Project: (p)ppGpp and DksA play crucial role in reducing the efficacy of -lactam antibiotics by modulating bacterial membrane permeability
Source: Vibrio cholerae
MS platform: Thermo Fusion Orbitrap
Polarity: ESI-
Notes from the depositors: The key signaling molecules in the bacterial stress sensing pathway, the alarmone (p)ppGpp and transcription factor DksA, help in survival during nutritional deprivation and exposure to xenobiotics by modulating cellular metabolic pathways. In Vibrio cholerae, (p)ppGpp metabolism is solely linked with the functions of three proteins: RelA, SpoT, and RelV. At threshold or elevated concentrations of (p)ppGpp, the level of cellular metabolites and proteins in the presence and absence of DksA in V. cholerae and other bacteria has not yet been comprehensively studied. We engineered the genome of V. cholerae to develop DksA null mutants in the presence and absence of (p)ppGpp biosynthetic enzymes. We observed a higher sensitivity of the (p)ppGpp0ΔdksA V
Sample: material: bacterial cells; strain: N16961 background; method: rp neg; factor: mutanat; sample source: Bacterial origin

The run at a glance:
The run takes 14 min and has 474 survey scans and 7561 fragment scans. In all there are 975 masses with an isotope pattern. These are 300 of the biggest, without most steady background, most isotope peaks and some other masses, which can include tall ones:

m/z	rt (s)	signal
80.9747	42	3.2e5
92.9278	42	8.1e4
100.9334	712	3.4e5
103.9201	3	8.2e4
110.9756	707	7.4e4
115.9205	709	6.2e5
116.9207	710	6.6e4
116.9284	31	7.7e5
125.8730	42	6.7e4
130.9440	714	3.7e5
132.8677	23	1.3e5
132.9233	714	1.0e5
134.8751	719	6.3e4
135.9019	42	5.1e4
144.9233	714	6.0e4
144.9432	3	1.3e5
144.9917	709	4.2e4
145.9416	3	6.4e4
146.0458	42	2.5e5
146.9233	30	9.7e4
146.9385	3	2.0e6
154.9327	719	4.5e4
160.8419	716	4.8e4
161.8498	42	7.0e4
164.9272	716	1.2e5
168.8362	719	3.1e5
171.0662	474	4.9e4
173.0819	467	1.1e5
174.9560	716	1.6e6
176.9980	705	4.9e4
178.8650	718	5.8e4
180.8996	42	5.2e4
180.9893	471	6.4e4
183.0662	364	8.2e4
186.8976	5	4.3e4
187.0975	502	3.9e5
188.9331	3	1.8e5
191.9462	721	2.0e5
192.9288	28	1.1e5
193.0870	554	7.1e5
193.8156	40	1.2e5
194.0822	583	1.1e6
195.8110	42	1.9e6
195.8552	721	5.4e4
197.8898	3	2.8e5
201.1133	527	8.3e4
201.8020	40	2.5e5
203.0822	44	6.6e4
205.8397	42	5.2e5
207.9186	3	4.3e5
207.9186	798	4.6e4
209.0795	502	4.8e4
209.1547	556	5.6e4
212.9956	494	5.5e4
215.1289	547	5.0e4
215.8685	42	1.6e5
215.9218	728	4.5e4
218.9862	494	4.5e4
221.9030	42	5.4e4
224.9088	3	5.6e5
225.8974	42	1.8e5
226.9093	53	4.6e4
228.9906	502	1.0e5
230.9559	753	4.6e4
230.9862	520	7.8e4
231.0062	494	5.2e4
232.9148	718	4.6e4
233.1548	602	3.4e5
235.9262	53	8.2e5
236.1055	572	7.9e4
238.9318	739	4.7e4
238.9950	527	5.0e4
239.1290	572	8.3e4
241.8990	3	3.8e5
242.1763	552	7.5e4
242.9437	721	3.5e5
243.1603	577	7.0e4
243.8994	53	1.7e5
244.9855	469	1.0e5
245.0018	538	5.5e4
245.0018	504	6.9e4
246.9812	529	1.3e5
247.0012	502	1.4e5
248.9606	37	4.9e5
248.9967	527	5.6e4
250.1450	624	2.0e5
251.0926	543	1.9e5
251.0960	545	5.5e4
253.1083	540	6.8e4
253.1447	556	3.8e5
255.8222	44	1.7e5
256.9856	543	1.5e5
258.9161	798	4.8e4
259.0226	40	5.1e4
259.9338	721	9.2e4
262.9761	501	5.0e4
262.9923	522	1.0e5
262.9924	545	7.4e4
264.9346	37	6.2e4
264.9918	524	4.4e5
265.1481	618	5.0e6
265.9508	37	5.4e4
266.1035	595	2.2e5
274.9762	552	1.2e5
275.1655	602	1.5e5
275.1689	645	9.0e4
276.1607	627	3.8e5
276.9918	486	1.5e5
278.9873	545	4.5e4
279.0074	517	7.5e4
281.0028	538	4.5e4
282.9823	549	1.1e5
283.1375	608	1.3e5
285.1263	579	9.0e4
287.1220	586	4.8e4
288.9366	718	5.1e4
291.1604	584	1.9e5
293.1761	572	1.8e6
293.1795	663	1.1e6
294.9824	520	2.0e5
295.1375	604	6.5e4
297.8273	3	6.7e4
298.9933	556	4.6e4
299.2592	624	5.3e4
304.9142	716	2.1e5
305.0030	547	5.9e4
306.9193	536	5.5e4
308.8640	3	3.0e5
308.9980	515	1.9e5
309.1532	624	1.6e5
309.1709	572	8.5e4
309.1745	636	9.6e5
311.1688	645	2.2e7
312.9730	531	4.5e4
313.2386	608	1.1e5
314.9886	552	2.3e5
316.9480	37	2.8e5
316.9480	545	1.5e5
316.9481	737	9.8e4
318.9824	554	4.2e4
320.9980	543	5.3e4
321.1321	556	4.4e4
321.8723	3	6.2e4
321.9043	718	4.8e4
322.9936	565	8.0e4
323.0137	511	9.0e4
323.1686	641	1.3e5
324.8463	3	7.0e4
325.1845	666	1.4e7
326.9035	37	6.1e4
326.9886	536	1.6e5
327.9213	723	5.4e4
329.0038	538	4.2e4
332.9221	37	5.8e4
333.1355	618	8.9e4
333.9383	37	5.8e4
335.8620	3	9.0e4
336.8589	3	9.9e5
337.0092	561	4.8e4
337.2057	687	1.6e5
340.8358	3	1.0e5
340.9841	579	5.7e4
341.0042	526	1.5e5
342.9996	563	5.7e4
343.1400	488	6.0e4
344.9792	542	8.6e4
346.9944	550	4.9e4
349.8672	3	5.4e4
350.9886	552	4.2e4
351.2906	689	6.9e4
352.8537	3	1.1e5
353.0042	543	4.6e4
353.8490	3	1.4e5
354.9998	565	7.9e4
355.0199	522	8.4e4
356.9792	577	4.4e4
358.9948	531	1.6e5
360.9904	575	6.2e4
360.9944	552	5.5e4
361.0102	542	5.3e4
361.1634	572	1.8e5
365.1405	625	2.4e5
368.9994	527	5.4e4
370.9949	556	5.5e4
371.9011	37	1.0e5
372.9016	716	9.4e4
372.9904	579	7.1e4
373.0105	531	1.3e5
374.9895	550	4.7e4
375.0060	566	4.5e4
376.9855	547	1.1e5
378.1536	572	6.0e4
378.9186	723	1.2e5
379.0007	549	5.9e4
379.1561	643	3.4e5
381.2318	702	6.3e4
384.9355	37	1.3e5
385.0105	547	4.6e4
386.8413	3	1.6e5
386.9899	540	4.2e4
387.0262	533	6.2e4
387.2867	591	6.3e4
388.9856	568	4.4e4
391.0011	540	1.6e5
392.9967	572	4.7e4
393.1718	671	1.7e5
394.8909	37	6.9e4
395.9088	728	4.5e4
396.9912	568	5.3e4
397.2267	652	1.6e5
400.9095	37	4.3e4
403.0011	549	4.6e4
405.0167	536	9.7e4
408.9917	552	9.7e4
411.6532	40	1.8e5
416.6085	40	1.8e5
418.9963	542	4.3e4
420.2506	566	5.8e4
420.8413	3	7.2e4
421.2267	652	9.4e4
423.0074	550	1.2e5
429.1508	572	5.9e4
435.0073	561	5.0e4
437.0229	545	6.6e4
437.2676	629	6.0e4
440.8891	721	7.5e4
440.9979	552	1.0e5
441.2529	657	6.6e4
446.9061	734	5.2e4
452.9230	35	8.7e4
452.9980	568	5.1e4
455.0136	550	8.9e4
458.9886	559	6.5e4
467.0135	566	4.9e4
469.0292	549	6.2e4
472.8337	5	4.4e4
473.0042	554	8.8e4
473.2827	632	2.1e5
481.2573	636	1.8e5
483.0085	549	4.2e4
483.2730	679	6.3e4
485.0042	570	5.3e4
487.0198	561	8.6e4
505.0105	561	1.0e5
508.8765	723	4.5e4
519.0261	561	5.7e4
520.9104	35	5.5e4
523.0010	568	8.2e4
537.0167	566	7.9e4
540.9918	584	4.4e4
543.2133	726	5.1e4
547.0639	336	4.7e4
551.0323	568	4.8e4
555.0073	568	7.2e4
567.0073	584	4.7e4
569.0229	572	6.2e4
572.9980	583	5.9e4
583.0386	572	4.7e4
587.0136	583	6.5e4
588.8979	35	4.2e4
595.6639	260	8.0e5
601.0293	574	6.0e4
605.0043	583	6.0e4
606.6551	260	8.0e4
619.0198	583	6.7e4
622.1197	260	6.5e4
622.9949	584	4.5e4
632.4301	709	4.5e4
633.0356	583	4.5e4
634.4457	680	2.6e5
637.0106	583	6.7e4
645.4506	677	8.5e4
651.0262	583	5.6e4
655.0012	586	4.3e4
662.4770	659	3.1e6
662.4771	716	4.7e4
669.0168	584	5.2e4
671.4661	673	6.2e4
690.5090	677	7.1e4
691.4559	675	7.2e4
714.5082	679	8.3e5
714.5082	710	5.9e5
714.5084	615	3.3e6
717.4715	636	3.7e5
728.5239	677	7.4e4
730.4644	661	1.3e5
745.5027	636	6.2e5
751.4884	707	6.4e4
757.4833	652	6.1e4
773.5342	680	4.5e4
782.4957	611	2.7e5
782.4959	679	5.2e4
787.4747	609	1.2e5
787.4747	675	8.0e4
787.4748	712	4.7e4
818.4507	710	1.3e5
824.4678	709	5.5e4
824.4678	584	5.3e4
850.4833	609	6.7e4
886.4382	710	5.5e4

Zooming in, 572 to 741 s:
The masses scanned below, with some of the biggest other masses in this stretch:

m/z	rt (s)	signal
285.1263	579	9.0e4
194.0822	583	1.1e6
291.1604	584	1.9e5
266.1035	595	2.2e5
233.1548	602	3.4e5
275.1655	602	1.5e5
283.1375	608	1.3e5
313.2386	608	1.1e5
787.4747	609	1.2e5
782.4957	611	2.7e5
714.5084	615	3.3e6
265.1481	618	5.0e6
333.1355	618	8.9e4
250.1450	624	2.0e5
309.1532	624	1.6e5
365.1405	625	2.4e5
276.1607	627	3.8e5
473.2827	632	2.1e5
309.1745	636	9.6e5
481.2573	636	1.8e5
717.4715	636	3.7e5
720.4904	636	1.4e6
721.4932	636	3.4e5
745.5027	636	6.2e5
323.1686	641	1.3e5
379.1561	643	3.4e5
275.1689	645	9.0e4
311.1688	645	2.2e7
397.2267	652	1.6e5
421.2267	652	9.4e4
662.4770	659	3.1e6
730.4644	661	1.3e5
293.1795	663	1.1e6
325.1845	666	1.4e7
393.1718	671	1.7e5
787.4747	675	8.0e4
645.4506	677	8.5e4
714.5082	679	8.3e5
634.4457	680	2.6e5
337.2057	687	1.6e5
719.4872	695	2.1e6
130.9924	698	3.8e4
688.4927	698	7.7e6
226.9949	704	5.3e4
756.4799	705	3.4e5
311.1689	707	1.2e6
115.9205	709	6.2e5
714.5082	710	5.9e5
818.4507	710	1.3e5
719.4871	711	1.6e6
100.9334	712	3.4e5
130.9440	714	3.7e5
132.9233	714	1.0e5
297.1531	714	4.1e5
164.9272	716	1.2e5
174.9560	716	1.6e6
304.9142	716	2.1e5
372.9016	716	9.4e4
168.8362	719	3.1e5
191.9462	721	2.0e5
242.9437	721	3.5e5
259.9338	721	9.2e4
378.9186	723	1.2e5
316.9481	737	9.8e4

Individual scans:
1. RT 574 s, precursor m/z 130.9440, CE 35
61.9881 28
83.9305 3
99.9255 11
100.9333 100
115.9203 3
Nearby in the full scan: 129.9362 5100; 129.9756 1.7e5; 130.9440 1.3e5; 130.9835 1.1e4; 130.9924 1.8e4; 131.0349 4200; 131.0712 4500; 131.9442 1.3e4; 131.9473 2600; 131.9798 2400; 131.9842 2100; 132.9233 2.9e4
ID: Likely inorganic or metal-containing ion. (p = 0.80)

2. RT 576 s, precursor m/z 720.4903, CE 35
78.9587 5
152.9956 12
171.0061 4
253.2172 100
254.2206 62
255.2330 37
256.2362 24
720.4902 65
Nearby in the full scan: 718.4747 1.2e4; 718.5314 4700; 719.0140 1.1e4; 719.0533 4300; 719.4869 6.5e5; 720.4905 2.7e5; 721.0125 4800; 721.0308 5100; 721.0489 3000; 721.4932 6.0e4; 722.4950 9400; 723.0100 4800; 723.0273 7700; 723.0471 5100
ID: Ion formula probably C38H72O10P-.

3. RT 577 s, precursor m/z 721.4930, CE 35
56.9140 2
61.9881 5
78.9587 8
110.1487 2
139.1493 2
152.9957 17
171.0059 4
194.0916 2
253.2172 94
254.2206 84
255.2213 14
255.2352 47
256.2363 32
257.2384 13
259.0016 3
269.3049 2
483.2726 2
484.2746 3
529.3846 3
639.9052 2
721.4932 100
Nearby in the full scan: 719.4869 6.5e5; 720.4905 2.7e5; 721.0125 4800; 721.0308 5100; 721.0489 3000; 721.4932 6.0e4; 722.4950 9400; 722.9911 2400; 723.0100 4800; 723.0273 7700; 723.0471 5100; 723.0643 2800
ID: Ion formula C38H72O10P-; adduct and structure open. The selected precursor is its M+2 isotope peak.

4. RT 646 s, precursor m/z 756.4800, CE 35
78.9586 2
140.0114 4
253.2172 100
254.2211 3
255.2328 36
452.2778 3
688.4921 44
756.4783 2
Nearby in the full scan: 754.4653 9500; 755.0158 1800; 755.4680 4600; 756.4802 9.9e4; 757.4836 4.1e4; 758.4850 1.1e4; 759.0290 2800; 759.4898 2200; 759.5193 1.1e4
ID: Candidate ion formulas, none certain: C42H66N3O9-, score 0.13. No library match.

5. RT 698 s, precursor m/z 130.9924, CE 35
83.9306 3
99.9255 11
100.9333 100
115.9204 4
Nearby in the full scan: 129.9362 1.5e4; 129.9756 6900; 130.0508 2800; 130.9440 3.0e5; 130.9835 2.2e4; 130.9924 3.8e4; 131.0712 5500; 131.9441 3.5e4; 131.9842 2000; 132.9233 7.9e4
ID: Likely inorganic or metal-containing ion. (p = 0.80) The spectrum may be mixed.

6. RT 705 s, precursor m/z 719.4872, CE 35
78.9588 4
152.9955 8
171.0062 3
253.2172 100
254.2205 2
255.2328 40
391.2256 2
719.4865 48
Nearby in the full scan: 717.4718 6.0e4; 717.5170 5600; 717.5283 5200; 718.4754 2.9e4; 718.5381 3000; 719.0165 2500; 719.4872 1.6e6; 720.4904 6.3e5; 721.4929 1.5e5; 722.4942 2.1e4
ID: phosphatidylglycerol (or its isomer BMP); PG 16:0_16:1; C38H73O10P; [M-H]-.
Annotated peaks:
- 152.9955 C3H6O5P-
- 253.2172 C16H29O2-
- 255.2328 C16H31O2-
- 719.4865 C38H72O10P- (precursor)

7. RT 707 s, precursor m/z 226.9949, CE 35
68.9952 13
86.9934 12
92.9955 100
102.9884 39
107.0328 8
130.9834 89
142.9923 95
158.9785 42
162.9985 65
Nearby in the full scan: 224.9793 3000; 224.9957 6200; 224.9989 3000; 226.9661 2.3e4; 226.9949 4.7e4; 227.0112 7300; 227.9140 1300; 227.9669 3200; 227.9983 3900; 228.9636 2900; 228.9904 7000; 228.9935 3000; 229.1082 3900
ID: Ion formula C5H2F7O2-; adduct and structure open. (p = 0.99).
Annotated peaks:
- 68.9952 CF3-
- 92.9955 C3F3-
- 142.9923 C4F5- loss of CH2F2O2
- 162.9985 C4HF6- loss of CHFO2

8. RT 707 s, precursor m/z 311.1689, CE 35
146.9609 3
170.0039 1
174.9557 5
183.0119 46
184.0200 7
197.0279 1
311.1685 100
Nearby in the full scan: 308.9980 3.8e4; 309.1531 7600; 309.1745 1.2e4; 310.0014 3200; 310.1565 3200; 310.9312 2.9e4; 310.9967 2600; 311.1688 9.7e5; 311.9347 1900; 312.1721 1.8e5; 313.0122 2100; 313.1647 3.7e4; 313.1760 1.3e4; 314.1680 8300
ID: Likely formula C17H28O3S ([M-H]-, ion C17H27O3S-). (p = 0.99). Class: Benzene and substituted derivatives.
Annotated peaks:
- 183.0119 C8H7O3S-
- 184.0200 C8H8O3S-•
- 311.1685 C17H27O3S- (precursor)
Candidates for C17H28O3S [M-H]-, with the chance of each:
- 4-undecan-3-ylbenzenesulfonic acid, CCCCCCCCC(CC)c1ccc(S(=O)(=O)O)cc1 0.13
- 4-undecan-6-ylbenzenesulfonic acid, CCCCCC(CCCCC)c1ccc(S(=O)(=O)O)cc1 0.11
- C11-LAS, CCCCCCC(CCCC)c1ccc(S(=O)(=O)O)cc1 0.07
- 4-undecan-2-ylbenzenesulfonic acid, CCCCCCCCCC(C)c1ccc(S(=O)(=O)O)cc1 0.07
- none of these 0.62

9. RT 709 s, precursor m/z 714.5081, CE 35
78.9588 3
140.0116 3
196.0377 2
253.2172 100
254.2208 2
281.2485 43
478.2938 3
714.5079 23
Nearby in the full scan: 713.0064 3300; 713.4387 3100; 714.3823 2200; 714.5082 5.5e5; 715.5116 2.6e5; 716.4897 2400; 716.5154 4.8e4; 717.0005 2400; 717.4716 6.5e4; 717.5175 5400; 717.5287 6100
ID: Level 3: PE 16:1_18:1 | C39H74NO8P | [M-H]-.
Annotated peaks:
- 253.2172 C16H29O2-
- 281.2485 C18H33O2-
- 714.5079 C39H73NO8P- (precursor)

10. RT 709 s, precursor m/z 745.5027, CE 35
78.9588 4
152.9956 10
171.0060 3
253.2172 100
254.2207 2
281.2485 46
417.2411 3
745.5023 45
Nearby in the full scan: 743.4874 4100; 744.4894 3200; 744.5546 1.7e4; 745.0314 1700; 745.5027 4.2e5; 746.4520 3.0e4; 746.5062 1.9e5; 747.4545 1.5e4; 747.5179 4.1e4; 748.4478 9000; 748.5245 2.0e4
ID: [M-H]- of PG 16:1_18:1, C40H75O10P (rule-based lipid annotation). Double-bond positions are not determined.
Annotated peaks:
- 78.9588 O3P-
- 152.9956 C3H6O5P-
- 253.2172 C16H29O2-
- 281.2485 C18H33O2-
- 745.5023 C40H74O10P- (precursor)

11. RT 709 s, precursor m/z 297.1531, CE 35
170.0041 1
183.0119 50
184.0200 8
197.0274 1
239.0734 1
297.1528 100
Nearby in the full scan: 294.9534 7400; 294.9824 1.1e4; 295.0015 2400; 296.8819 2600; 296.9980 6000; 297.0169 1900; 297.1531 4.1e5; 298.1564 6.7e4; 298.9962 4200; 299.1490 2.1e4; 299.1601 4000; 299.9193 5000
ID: Likely formula C16H26O3S ([M-H]-, ion C16H25O3S-). (p = 1.00). Class: Benzene and substituted derivatives.
Annotated peaks:
- 183.0119 C8H7O3S-
- 184.0200 C8H8O3S-•
- 297.1528 C16H25O3S- (precursor)
Candidates for C16H26O3S [M-H]-, with the chance of each:
- 4-decan-3-ylbenzenesulfonic acid, CCCCCCCC(CC)c1ccc(S(=O)(=O)O)cc1 0.19
- 4-decan-2-ylbenzenesulfonic acid, CCCCCCCCC(C)c1ccc(S(=O)(=O)O)cc1 0.07
- 4-decylbenzenesulfonic acid, CCCCCCCCCCc1ccc(S(=O)(=O)O)cc1 0.05
- 4-decan-5-ylbenzenesulfonic acid, CCCCCC(CCCC)c1ccc(S(=O)(=O)O)cc1 0.04
- C10-LAS, CCCCCCC(CCC)c1ccc(S(=O)(=O)O)cc1 0.04
- none of these 0.61

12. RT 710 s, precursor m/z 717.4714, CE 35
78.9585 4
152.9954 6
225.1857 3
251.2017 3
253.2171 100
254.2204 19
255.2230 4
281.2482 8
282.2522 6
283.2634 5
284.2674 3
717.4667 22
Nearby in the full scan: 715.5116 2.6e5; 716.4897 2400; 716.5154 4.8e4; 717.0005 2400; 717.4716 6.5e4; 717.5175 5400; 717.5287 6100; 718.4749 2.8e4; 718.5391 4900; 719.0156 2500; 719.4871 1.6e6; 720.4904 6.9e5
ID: The fragments point to phosphatidylglycerol (or its isomer BMP): PG 16:1_16:1, C38H71O10P, [M-H]-.
Annotated peaks:
- 78.9585 O3P-
- 152.9954 C3H6O5P-
- 253.2171 C16H29O2-
- 281.2482 C18H33O2-
- 283.2634 C18H35O2-
- 717.4667 C38H70O10P- (precursor)

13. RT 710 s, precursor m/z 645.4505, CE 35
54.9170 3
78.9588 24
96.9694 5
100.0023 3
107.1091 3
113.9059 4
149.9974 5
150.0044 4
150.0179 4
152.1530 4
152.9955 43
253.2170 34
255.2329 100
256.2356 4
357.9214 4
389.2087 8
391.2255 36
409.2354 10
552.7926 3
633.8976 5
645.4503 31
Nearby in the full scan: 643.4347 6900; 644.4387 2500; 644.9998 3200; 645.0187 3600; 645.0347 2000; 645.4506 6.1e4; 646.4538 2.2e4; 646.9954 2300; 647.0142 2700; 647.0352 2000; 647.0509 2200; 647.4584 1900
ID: Level 3: PA 16:0_16:1 | C35H67O8P | [M-H]-.
Annotated peaks:
- 78.9588 O3P-
- 96.9694 H2O4P-
- 152.9955 C3H6O5P-
- 253.2170 C16H29O2-
- 255.2329 C16H31O2-
- 389.2087 C19H34O6P-
- 391.2255 C19H36O6P-
- 409.2354 C19H38O7P-
- 645.4503 C35H66O8P- (precursor)

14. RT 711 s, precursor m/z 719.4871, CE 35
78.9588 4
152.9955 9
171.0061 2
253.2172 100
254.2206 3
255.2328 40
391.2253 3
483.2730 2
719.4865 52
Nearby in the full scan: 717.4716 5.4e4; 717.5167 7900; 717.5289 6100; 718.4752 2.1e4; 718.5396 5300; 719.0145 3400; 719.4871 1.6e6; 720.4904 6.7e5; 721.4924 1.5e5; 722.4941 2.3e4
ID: The fragments point to phosphatidylglycerol (or its isomer BMP): PG 16:0_16:1, C38H73O10P, [M-H]-.
Annotated peaks:
- 152.9955 C3H6O5P-
- 253.2172 C16H29O2-
- 255.2328 C16H31O2-
- 719.4865 C38H72O10P- (precursor)

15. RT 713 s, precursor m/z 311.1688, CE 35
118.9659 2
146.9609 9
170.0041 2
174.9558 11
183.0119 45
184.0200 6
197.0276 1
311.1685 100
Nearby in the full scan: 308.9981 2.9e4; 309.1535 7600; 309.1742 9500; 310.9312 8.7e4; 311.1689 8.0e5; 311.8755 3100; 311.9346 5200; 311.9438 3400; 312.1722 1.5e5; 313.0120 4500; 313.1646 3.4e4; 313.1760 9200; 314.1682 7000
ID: Likely formula C17H28O3S ([M-H]-, ion C17H27O3S-). (p = 1.00). Class: Benzene and substituted derivatives.
Annotated peaks:
- 183.0119 C8H7O3S-
- 184.0200 C8H8O3S-•
- 311.1685 C17H27O3S- (precursor)
Candidates for C17H28O3S [M-H]-, with the chance of each:
- 4-undecan-3-ylbenzenesulfonic acid, CCCCCCCCC(CC)c1ccc(S(=O)(=O)O)cc1 0.12
- 4-undecan-6-ylbenzenesulfonic acid, CCCCCC(CCCCC)c1ccc(S(=O)(=O)O)cc1 0.11
- 4-undecan-2-ylbenzenesulfonic acid, CCCCCCCCCC(C)c1ccc(S(=O)(=O)O)cc1 0.06
- C11-LAS, CCCCCCC(CCCC)c1ccc(S(=O)(=O)O)cc1 0.05
- none of these 0.66

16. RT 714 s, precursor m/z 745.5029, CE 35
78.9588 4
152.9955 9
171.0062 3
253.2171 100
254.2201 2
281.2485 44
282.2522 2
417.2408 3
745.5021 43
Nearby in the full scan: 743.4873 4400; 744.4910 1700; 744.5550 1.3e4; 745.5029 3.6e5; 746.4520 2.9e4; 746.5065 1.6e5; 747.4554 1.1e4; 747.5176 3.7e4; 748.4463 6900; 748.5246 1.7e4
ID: PG 16:1_18:1, C40H75O10P, [M-H]-; phosphatidylglycerol (or its isomer BMP) by its class-specific fragments.
Annotated peaks:
- 152.9955 C3H6O5P-
- 253.2171 C16H29O2-
- 281.2485 C18H33O2-
- 745.5021 C40H74O10P- (precursor)

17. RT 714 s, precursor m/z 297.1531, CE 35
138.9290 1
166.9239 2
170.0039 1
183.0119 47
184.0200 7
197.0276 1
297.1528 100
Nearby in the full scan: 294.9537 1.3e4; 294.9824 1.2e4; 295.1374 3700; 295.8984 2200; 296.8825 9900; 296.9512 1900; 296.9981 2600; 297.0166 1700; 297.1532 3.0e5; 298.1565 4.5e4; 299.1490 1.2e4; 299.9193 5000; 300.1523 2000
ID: Likely formula C16H26O3S ([M-H]-, ion C16H25O3S-). (p = 0.99). Class: Benzene and substituted derivatives.
Annotated peaks:
- 183.0119 C8H7O3S-
- 184.0200 C8H8O3S-•
- 297.1528 C16H25O3S- (precursor)
Candidates for C16H26O3S [M-H]-, with the chance of each:
- 4-decan-3-ylbenzenesulfonic acid, CCCCCCCC(CC)c1ccc(S(=O)(=O)O)cc1 0.19
- 4-decan-2-ylbenzenesulfonic acid, CCCCCCCCC(C)c1ccc(S(=O)(=O)O)cc1 0.07
- 4-decylbenzenesulfonic acid, CCCCCCCCCCc1ccc(S(=O)(=O)O)cc1 0.05
- 4-decan-5-ylbenzenesulfonic acid, CCCCCC(CCCC)c1ccc(S(=O)(=O)O)cc1 0.04
- C10-LAS, CCCCCCC(CCC)c1ccc(S(=O)(=O)O)cc1 0.04
- none of these 0.61

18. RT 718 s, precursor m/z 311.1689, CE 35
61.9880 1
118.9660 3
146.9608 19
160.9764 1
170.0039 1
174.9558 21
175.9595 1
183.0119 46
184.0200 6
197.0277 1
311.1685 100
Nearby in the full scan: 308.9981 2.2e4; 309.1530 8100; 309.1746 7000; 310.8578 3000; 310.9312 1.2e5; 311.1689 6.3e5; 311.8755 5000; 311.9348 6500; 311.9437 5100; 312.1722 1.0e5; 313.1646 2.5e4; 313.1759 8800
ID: Likely formula C17H28O3S ([M-H]-, ion C17H27O3S-). (p = 1.00). Class: Benzene and substituted derivatives.
Annotated peaks:
- 183.0119 C8H7O3S-
- 184.0200 C8H8O3S-•
- 311.1685 C17H27O3S- (precursor)
Candidates for C17H28O3S [M-H]-, with the chance of each:
- 4-undecan-3-ylbenzenesulfonic acid, CCCCCCCCC(CC)c1ccc(S(=O)(=O)O)cc1 0.12
- 4-undecan-6-ylbenzenesulfonic acid, CCCCCC(CCCCC)c1ccc(S(=O)(=O)O)cc1 0.11
- 4-undecan-2-ylbenzenesulfonic acid, CCCCCCCCCC(C)c1ccc(S(=O)(=O)O)cc1 0.06
- C11-LAS, CCCCCCC(CCCC)c1ccc(S(=O)(=O)O)cc1 0.05
- none of these 0.66

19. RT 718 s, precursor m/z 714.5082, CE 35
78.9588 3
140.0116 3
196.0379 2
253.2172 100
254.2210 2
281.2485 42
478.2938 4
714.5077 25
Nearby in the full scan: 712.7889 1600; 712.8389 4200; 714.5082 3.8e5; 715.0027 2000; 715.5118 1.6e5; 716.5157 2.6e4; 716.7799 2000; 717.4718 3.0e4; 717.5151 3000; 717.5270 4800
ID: PE 16:1_18:1, C39H74NO8P, [M-H]-; phosphatidylethanolamine by its class-specific fragments.
Annotated peaks:
- 253.2172 C16H29O2-
- 281.2485 C18H33O2-
- 478.2938 C23H45NO7P-
- 714.5077 C39H73NO8P- (precursor)

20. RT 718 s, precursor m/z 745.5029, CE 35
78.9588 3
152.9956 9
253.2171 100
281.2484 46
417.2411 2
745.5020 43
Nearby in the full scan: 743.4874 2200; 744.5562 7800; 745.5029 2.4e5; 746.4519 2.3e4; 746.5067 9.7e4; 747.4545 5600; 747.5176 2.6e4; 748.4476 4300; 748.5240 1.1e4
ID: Fragments are those of a phosphatidylglycerol (or its isomer BMP). Mass fits PG 16:1_18:1, C40H75O10P, as [M-H]-.
Annotated peaks:
- 152.9956 C3H6O5P-
- 253.2171 C16H29O2-
- 281.2484 C18H33O2-
- 745.5020 C40H74O10P- (precursor)

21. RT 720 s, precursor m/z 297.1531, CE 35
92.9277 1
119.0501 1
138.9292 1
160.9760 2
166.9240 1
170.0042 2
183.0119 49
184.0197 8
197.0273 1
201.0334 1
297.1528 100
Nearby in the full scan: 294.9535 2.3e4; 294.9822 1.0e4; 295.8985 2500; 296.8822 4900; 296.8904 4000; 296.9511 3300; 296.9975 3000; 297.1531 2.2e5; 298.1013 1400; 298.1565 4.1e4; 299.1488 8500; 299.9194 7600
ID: Likely formula C16H26O3S ([M-H]-, ion C16H25O3S-). (p = 0.99). Class: Benzene and substituted derivatives.
Annotated peaks:
- 183.0119 C8H7O3S-
- 184.0197 C8H8O3S-•
- 297.1528 C16H25O3S- (precursor)
Candidates for C16H26O3S [M-H]-, with the chance of each:
- 4-decan-3-ylbenzenesulfonic acid, CCCCCCCC(CC)c1ccc(S(=O)(=O)O)cc1 0.19
- 4-decan-2-ylbenzenesulfonic acid, CCCCCCCCC(C)c1ccc(S(=O)(=O)O)cc1 0.07
- 4-decylbenzenesulfonic acid, CCCCCCCCCCc1ccc(S(=O)(=O)O)cc1 0.05
- 4-decan-5-ylbenzenesulfonic acid, CCCCCC(CCCC)c1ccc(S(=O)(=O)O)cc1 0.04
- C10-LAS, CCCCCCC(CCC)c1ccc(S(=O)(=O)O)cc1 0.04
- none of these 0.61

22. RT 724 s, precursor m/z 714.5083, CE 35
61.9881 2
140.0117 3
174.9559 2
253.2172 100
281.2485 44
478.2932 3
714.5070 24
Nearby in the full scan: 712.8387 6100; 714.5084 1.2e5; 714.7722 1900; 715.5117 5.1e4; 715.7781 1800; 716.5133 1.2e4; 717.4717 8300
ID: PE 16:1_18:1, C39H74NO8P, [M-H]-; phosphatidylethanolamine by its class-specific fragments.
Annotated peaks:
- 253.2172 C16H29O2-
- 281.2485 C18H33O2-
- 714.5070 C39H73NO8P- (precursor)

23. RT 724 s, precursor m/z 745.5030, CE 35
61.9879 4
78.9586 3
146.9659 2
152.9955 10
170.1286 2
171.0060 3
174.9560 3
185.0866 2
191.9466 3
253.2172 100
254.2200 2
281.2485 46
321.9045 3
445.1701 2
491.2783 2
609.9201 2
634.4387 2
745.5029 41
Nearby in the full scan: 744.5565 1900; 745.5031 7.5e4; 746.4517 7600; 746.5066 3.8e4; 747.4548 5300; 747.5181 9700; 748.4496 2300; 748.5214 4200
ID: [M-H]- of PG 16:1_18:1, C40H75O10P (rule-based lipid annotation).
Annotated peaks:
- 152.9955 C3H6O5P-
- 253.2172 C16H29O2-
- 281.2485 C18H33O2-
- 745.5029 C40H74O10P- (precursor)

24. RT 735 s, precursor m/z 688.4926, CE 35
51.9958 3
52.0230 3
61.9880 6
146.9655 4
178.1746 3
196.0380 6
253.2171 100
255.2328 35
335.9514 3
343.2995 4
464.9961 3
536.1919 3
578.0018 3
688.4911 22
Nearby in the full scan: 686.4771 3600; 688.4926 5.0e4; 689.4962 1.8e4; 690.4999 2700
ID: [M-H]- of PE 16:0_16:1, C37H72NO8P (rule-based lipid annotation).
Annotated peaks:
- 196.0380 C5H11NO5P-
- 253.2171 C16H29O2-
- 255.2328 C16H31O2-
- 688.4911 C37H71NO8P- (precursor)

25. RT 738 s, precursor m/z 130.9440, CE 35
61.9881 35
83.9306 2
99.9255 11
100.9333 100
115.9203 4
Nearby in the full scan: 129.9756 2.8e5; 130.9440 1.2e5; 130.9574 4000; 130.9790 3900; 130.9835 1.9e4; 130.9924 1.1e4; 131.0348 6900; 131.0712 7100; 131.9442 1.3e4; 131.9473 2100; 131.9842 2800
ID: Likely inorganic or metal-containing ion. (p = 0.80)

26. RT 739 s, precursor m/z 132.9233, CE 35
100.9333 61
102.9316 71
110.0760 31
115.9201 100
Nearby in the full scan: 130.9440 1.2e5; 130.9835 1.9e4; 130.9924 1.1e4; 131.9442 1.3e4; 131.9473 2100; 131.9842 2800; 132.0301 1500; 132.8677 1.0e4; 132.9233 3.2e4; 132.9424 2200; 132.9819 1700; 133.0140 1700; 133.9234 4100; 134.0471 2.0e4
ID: Likely inorganic or metal-containing ion. (p = 0.80)

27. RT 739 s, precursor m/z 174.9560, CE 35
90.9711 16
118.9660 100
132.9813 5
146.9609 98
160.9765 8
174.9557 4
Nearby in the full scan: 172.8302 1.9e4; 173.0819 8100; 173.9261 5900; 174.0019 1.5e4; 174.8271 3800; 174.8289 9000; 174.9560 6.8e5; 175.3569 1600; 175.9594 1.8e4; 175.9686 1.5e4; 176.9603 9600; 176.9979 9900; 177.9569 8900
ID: Probably not a sample metabolite as such: calcium adduct ion, CaC3H3O6-. (p = 0.89)

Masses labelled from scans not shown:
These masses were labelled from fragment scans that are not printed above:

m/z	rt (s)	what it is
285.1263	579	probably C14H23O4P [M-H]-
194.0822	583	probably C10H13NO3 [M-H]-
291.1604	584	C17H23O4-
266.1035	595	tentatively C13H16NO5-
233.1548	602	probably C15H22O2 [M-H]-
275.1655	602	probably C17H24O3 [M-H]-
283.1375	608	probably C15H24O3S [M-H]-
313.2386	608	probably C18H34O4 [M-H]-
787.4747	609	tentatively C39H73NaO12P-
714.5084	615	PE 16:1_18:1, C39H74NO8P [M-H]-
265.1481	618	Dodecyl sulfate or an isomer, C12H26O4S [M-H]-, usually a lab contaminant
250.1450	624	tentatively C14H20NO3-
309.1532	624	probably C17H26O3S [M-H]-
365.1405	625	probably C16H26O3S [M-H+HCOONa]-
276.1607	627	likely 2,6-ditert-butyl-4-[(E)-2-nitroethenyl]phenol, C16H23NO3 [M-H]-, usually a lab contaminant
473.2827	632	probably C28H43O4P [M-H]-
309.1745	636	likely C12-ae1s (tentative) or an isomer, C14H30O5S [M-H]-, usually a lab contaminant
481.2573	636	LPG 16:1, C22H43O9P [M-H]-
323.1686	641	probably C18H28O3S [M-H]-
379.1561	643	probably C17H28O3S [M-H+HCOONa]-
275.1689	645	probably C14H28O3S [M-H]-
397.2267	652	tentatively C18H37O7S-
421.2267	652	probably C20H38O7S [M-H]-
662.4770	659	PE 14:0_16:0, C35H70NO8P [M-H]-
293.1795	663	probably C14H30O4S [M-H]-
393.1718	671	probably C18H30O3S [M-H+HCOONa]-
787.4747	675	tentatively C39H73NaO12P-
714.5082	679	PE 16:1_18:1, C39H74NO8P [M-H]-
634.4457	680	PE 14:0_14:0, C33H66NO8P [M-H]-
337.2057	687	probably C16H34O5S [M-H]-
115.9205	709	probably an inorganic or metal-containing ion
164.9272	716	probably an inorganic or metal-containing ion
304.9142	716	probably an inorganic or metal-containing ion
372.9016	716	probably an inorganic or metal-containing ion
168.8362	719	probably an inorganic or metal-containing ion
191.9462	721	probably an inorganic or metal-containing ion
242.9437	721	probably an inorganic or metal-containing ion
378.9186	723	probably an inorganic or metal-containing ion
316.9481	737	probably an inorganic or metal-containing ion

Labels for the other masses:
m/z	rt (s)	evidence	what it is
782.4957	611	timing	probably [M-H+HCOONa]- of the molecule that gives 714.5084 (PE 16:1_18:1)
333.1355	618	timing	probably [M-H+HCOONa]- of the molecule that gives 265.1481 (Dodecyl sulfate or an isomer), usually a lab contaminant
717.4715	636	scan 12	PG 16:1_16:1 or its isomer BMP, C38H71O10P [M-H]-
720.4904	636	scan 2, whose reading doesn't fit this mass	not assigned
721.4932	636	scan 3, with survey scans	probably an isotope peak of 720.4904
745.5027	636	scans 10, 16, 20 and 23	PG 16:1_18:1 or its isomer BMP, C40H75O10P [M-H]-
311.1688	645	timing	probably [M-H]- of the molecule that gives 379.1561 (C17H28O3S)
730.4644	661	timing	probably [M-H+HCOONa]- of the molecule that gives 662.4770 (PE 14:0_16:0)
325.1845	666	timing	probably [M-H]- of the molecule that gives 393.1718 (C18H30O3S)
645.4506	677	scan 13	PA 16:0_16:1, C35H67O8P [M-H]-
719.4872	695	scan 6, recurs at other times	PG 16:0_16:1 or its isomer BMP, C38H73O10P [M-H]- (perhaps background, or a peak's tail)
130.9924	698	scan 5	probably an inorganic or metal-containing ion
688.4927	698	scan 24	PE 16:0_16:1, C37H72NO8P [M-H]-
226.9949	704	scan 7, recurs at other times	C5H2F7O2- (perhaps background, or a peak's tail)
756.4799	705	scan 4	not assigned
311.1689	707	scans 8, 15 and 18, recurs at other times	probably C17H28O3S [M-H]- (perhaps background, or a peak's tail)
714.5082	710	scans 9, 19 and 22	PE 16:1_18:1, C39H74NO8P [M-H]-
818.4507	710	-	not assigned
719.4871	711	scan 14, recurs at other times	PG 16:0_16:1 or its isomer BMP, C38H73O10P [M-H]- (perhaps background, or a peak's tail)
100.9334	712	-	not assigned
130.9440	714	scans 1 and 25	probably an inorganic or metal-containing ion
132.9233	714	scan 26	probably an inorganic or metal-containing ion
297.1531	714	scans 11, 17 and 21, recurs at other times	probably C16H26O3S [M-H]- (perhaps background, or a peak's tail)
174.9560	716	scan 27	probably a calcium adduct ion
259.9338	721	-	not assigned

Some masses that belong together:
- At 615 s, 2 masses probably come from one molecule, PE 16:1_18:1 (C39H74NO8P): 714.5084 [M-H]- and 782.4957 [M-H+HCOONa]-.
- At 618 s, 2 masses probably come from one molecule, Dodecyl sulfate or an isomer (C12H26O4S), usually a lab contaminant: 265.1481 [M-H]- and 333.1355 [M-H+HCOONa]-.
- At 643 s, 2 masses probably come from one molecule, C17H28O3S: 379.1561 [M-H+HCOONa]- and 311.1688 [M-H]-.
- At 659 s, 2 masses probably come from one molecule, PE 14:0_16:0 (C35H70NO8P): 662.4770 [M-H]- and 730.4644 [M-H+HCOONa]-.
- At 671 s, 2 masses probably come from one molecule, C18H30O3S: 393.1718 [M-H+HCOONa]- and 325.1845 [M-H]-.